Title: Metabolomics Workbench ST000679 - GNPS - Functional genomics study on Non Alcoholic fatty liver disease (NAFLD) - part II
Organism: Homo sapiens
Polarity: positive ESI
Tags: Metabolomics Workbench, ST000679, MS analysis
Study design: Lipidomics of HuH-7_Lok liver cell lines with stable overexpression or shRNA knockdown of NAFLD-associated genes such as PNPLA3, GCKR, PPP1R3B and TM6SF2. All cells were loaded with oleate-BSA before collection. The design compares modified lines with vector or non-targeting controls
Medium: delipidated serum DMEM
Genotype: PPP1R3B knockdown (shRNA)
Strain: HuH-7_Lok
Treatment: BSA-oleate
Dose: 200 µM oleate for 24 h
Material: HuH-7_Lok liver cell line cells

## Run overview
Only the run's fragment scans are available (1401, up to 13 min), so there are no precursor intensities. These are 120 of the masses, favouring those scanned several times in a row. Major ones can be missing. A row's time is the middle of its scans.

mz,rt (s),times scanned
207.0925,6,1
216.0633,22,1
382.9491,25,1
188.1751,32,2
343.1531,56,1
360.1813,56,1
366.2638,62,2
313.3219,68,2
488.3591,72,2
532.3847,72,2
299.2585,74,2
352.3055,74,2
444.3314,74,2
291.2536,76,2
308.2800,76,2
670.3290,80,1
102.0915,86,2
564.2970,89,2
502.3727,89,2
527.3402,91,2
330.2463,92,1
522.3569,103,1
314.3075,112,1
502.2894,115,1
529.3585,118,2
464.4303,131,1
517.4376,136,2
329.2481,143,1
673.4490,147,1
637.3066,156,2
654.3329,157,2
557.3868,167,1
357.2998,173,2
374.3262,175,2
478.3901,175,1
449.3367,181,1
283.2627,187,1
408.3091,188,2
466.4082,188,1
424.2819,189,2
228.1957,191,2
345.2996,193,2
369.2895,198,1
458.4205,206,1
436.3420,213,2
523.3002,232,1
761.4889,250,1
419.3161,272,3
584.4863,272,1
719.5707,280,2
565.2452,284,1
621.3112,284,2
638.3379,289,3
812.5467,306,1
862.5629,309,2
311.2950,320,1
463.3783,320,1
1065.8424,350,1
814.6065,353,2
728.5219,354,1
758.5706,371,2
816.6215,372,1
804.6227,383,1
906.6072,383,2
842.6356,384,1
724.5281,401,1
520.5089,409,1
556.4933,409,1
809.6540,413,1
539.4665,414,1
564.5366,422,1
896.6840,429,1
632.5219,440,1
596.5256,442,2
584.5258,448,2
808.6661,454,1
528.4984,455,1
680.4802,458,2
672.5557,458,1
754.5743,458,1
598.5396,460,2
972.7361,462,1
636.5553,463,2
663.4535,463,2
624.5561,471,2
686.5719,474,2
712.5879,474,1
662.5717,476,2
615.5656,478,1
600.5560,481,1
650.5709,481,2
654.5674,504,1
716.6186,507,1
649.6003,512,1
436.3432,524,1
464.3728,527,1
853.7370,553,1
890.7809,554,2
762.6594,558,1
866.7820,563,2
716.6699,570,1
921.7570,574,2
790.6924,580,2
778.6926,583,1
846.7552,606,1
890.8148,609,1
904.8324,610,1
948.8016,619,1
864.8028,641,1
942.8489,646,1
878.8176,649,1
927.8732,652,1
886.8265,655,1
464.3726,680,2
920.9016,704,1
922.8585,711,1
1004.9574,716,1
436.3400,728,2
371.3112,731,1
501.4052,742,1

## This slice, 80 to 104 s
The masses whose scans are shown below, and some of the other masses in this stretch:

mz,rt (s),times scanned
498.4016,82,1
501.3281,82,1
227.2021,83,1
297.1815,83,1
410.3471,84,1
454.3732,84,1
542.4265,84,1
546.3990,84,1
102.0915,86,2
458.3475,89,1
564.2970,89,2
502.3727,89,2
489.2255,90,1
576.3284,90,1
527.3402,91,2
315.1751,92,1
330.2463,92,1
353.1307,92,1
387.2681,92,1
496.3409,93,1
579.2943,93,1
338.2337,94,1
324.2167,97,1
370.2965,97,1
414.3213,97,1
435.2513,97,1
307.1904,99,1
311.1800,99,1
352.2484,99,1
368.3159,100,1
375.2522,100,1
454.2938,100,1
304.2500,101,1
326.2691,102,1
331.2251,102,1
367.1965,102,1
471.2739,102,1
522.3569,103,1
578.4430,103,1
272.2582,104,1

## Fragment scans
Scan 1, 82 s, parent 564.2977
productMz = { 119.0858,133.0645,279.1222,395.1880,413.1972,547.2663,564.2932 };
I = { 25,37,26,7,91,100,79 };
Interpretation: Likely formula C33H38O7 ([M+NH4]+, ion C33H42NO7+).
Fragment ions: m/z 119.0858 C9H11+; m/z 133.0645 C9H9O+; m/z 279.1222 C15H19O5+; m/z 395.1880 C24H27O5+; m/z 413.1972 C24H29O6+; m/z 547.2663 C33H39O7+ loss of NH3; m/z 564.2932 C33H42NO7+ precursor

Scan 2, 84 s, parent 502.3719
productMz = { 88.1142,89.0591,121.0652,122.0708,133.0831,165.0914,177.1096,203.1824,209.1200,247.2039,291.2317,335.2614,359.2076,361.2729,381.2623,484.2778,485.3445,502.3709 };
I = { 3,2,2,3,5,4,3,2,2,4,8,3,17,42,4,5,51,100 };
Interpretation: Tentative composition C27H52NO7+. A better scan would help confirm this.

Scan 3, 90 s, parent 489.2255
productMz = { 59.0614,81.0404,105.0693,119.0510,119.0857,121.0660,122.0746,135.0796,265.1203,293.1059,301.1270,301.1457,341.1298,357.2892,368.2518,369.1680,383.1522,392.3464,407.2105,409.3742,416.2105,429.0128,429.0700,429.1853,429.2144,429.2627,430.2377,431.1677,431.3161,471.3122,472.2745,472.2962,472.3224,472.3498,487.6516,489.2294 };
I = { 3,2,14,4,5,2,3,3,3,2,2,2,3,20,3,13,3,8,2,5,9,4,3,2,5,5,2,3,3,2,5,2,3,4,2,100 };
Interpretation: Small ions: 119.0857 C9H11+, 105.0693 C8H9+, 59.0614 C2H7N2+.

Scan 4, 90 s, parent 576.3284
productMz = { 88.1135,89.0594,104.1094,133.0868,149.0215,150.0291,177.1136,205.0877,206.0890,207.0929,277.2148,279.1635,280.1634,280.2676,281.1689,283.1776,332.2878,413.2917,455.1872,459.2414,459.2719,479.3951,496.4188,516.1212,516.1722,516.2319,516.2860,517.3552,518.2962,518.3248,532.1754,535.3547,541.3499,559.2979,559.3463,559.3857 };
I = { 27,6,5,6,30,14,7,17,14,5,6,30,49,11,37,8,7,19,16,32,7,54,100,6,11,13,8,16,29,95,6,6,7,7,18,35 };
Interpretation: Small ions: 150.0291 C6H4N3O2+, 133.0868 C6H13O3+, 89.0594 C4H9O2+.

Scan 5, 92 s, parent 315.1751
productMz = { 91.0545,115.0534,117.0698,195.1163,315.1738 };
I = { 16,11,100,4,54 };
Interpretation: Tentative composition C23H23O+.
Fragment ions: m/z 91.0545 C7H7+; m/z 115.0534 C9H7+; m/z 117.0698 C9H9+; m/z 195.1163 C15H15+; m/z 315.1738 C23H23O+ precursor

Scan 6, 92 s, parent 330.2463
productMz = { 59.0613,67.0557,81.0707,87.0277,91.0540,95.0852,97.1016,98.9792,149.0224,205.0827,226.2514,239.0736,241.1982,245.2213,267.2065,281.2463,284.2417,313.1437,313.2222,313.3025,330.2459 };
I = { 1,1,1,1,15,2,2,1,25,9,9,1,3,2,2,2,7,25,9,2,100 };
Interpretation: Likely formula C18H35NO2S ([M+H]+, ion C18H36NO2S+).

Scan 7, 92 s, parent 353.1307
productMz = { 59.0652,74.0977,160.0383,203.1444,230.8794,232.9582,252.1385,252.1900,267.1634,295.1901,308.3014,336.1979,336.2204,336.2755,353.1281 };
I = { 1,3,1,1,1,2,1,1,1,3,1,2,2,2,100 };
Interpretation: Tentative composition C23H22KO+. This ion alone may not settle the call.

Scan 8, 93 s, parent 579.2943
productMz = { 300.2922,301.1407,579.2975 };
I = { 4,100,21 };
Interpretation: Tentative composition C32H44NaO8+.
Fragment ions: m/z 301.1407 C16H22NaO4+; m/z 579.2975 C32H44NaO8+ precursor

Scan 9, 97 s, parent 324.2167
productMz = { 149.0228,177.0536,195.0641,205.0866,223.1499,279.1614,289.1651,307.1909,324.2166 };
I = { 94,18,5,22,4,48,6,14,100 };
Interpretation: Likely formula C18H26O4 ([M+NH4]+, ion C18H30NO4+). Likely class: Benzene and substituted derivatives. A better scan would help confirm this.
Candidates for C18H26O4 [M+NH4]+, with the chance of each: 0.09 1-O-butyl 4-O-hexyl benzene-1,4-dicarboxylate, CCCCCCOC(=O)c1ccc(C(=O)OCCCC)cc1; 0.05 1-O-butyl 2-O-hexyl benzene-1,2-dicarboxylate, CCCCCCOC(=O)c1ccccc1C(=O)OCCCC; 0.03 1-O-butyl 3-O-hexyl benzene-1,3-dicarboxylate, CCCCCCOC(=O)c1cccc(C(=O)OCCCC)c1; 0.83 none of these
Fragment ions: m/z 149.0228 C8H5O3+; m/z 307.1909 C18H27O4+ loss of NH3; m/z 324.2166 C18H30NO4+ precursor

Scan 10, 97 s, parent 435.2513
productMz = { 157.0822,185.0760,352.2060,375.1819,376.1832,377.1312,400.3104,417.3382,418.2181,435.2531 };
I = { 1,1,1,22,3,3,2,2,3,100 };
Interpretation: The ion is C23H40KO5+. This ion alone may not settle the call.

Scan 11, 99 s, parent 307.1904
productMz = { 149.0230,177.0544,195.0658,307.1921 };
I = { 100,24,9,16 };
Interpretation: [M+H]+ of C18H26O4; a weak lead is 2-O-(3-methylbutyl) 1-O-pentyl benzene-1,2-dicarboxylate, CCCCCOC(=O)c1ccccc1C(=O)OCCC(C)C or something close to it. Likely class: Benzene and substituted derivatives.
Fragment ions: m/z 149.0230 C8H5O3+; m/z 177.0544 C10H9O3+; m/z 195.0658 C10H11O4+; m/z 307.1921 C18H27O4+ precursor

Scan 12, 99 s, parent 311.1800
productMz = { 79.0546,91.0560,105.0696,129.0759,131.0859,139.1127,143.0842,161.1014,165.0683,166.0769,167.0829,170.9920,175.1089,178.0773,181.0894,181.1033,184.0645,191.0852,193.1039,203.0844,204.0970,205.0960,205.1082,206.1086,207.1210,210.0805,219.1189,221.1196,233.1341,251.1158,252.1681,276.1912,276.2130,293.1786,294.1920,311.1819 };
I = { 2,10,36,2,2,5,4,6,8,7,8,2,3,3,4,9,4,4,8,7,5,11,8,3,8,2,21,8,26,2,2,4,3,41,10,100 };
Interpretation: Precursor loses C6H6 to 233.1341. Small ions: 139.1127 C9H15O+, 131.0859 C10H11+, 105.0696 C8H9+, 79.0546 C6H7+.

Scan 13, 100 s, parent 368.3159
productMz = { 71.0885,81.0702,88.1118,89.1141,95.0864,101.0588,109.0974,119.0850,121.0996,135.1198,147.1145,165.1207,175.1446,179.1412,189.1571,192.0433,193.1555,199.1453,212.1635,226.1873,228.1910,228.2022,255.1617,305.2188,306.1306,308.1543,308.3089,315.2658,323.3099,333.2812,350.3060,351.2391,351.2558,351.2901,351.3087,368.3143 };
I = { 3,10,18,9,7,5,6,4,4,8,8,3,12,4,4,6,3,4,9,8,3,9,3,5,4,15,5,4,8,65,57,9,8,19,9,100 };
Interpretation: The ion is C22H42NO3+.

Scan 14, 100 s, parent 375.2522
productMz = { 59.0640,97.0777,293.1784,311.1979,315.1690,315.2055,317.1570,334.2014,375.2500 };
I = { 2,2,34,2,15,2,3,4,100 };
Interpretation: Tentative composition C21H36NaO4+. This ion alone may not settle the call.

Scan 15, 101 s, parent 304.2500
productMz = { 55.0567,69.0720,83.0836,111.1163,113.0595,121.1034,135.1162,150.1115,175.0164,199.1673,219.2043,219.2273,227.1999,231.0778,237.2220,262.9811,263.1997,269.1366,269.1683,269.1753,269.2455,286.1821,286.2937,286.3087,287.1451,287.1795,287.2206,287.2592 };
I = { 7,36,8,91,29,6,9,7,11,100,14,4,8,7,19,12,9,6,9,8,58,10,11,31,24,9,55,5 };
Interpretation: Small ions: 111.1163 C8H15+.

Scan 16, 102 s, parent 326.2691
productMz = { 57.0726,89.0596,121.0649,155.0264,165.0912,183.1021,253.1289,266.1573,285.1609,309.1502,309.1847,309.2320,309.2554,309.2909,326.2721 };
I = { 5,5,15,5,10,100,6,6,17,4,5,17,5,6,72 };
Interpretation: Ranked ion formulas (unconfirmed): C19H36NO3+ 0.63. Top candidate: [M+H]+ of C19H35NO3. Assuming C19H36NO3+: assigned product ions: 183.1021 C10H15O3+, 165.0912 C10H13O2+, 121.0649 C8H9O+.

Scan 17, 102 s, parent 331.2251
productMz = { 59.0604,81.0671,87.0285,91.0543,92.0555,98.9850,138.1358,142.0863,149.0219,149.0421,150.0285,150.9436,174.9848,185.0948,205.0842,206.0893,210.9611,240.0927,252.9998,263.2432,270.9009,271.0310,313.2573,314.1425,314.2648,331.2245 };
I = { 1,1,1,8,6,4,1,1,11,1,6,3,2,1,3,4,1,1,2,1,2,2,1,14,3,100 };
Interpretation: Small ions: 91.0543 C7H7+, 59.0604 C2H7N2+.

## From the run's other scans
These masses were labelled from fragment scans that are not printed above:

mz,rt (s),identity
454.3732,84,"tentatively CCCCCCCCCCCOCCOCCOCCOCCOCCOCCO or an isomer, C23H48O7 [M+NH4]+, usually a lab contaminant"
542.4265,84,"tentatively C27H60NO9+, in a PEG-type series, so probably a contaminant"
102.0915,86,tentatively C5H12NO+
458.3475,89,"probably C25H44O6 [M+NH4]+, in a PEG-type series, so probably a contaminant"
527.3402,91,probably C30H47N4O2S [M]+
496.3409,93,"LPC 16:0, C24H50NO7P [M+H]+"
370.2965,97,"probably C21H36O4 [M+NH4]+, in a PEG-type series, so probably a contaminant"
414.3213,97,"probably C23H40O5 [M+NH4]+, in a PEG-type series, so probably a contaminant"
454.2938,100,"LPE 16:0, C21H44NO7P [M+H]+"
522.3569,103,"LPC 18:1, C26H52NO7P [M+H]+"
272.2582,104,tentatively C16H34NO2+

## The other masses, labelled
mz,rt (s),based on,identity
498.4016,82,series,"probably an ethoxylated polymer, one of a series 44.026 Da apart in neutral mass"
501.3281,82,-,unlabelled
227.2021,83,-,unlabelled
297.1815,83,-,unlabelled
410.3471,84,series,"probably an ethoxylated polymer, one of a series 44.026 Da apart in neutral mass"
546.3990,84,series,"probably an ethoxylated polymer, one of a series 44.026 Da apart in neutral mass"
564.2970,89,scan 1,probably C33H38O7 [M+NH4]+
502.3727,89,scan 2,"tentatively C27H52NO7+, in a PEG-type series, so probably a contaminant"
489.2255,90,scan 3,unlabelled
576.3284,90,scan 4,unlabelled
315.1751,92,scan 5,tentatively C23H23O+
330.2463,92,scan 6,probably C18H35NO2S [M+H]+
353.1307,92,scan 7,tentatively C23H22KO+
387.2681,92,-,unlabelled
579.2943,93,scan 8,tentatively C32H44NaO8+
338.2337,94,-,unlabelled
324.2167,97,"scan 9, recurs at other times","probably C18H26O4 [M+NH4]+ (perhaps background, or a peak's tail)"
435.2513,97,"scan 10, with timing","probably [M+K]+ of the molecule that gives 414.3213 (C23H40O5), in a PEG-type series, so probably a contaminant"
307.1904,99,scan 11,"tentatively 2-O-(3-methylbutyl) 1-O-pentyl benzene-1,2-dicarboxylate or an isomer, C18H26O4 [M+H]+, usually a lab contaminant"
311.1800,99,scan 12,unlabelled
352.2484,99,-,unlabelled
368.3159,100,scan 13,probably C22H42NO3+
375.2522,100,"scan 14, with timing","probably [M+Na]+ of the molecule that gives 370.2965 (C21H36O4), in a PEG-type series, so probably a contaminant"
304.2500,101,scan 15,unlabelled
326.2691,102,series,"probably an ethoxylated polymer, one of a series 44.026 Da apart in neutral mass"
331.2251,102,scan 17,unlabelled
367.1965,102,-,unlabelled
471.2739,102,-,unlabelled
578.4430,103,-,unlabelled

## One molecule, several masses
- At 97 s, 2 masses probably come from one molecule, C21H36O4, in a PEG-type series, so probably a contaminant: 370.2965 [M+NH4]+ and 375.2522 [M+Na]+.
- At 97 s, 2 masses probably come from one molecule, C23H40O5, in a PEG-type series, so probably a contaminant: 414.3213 [M+NH4]+ and 435.2513 [M+K]+.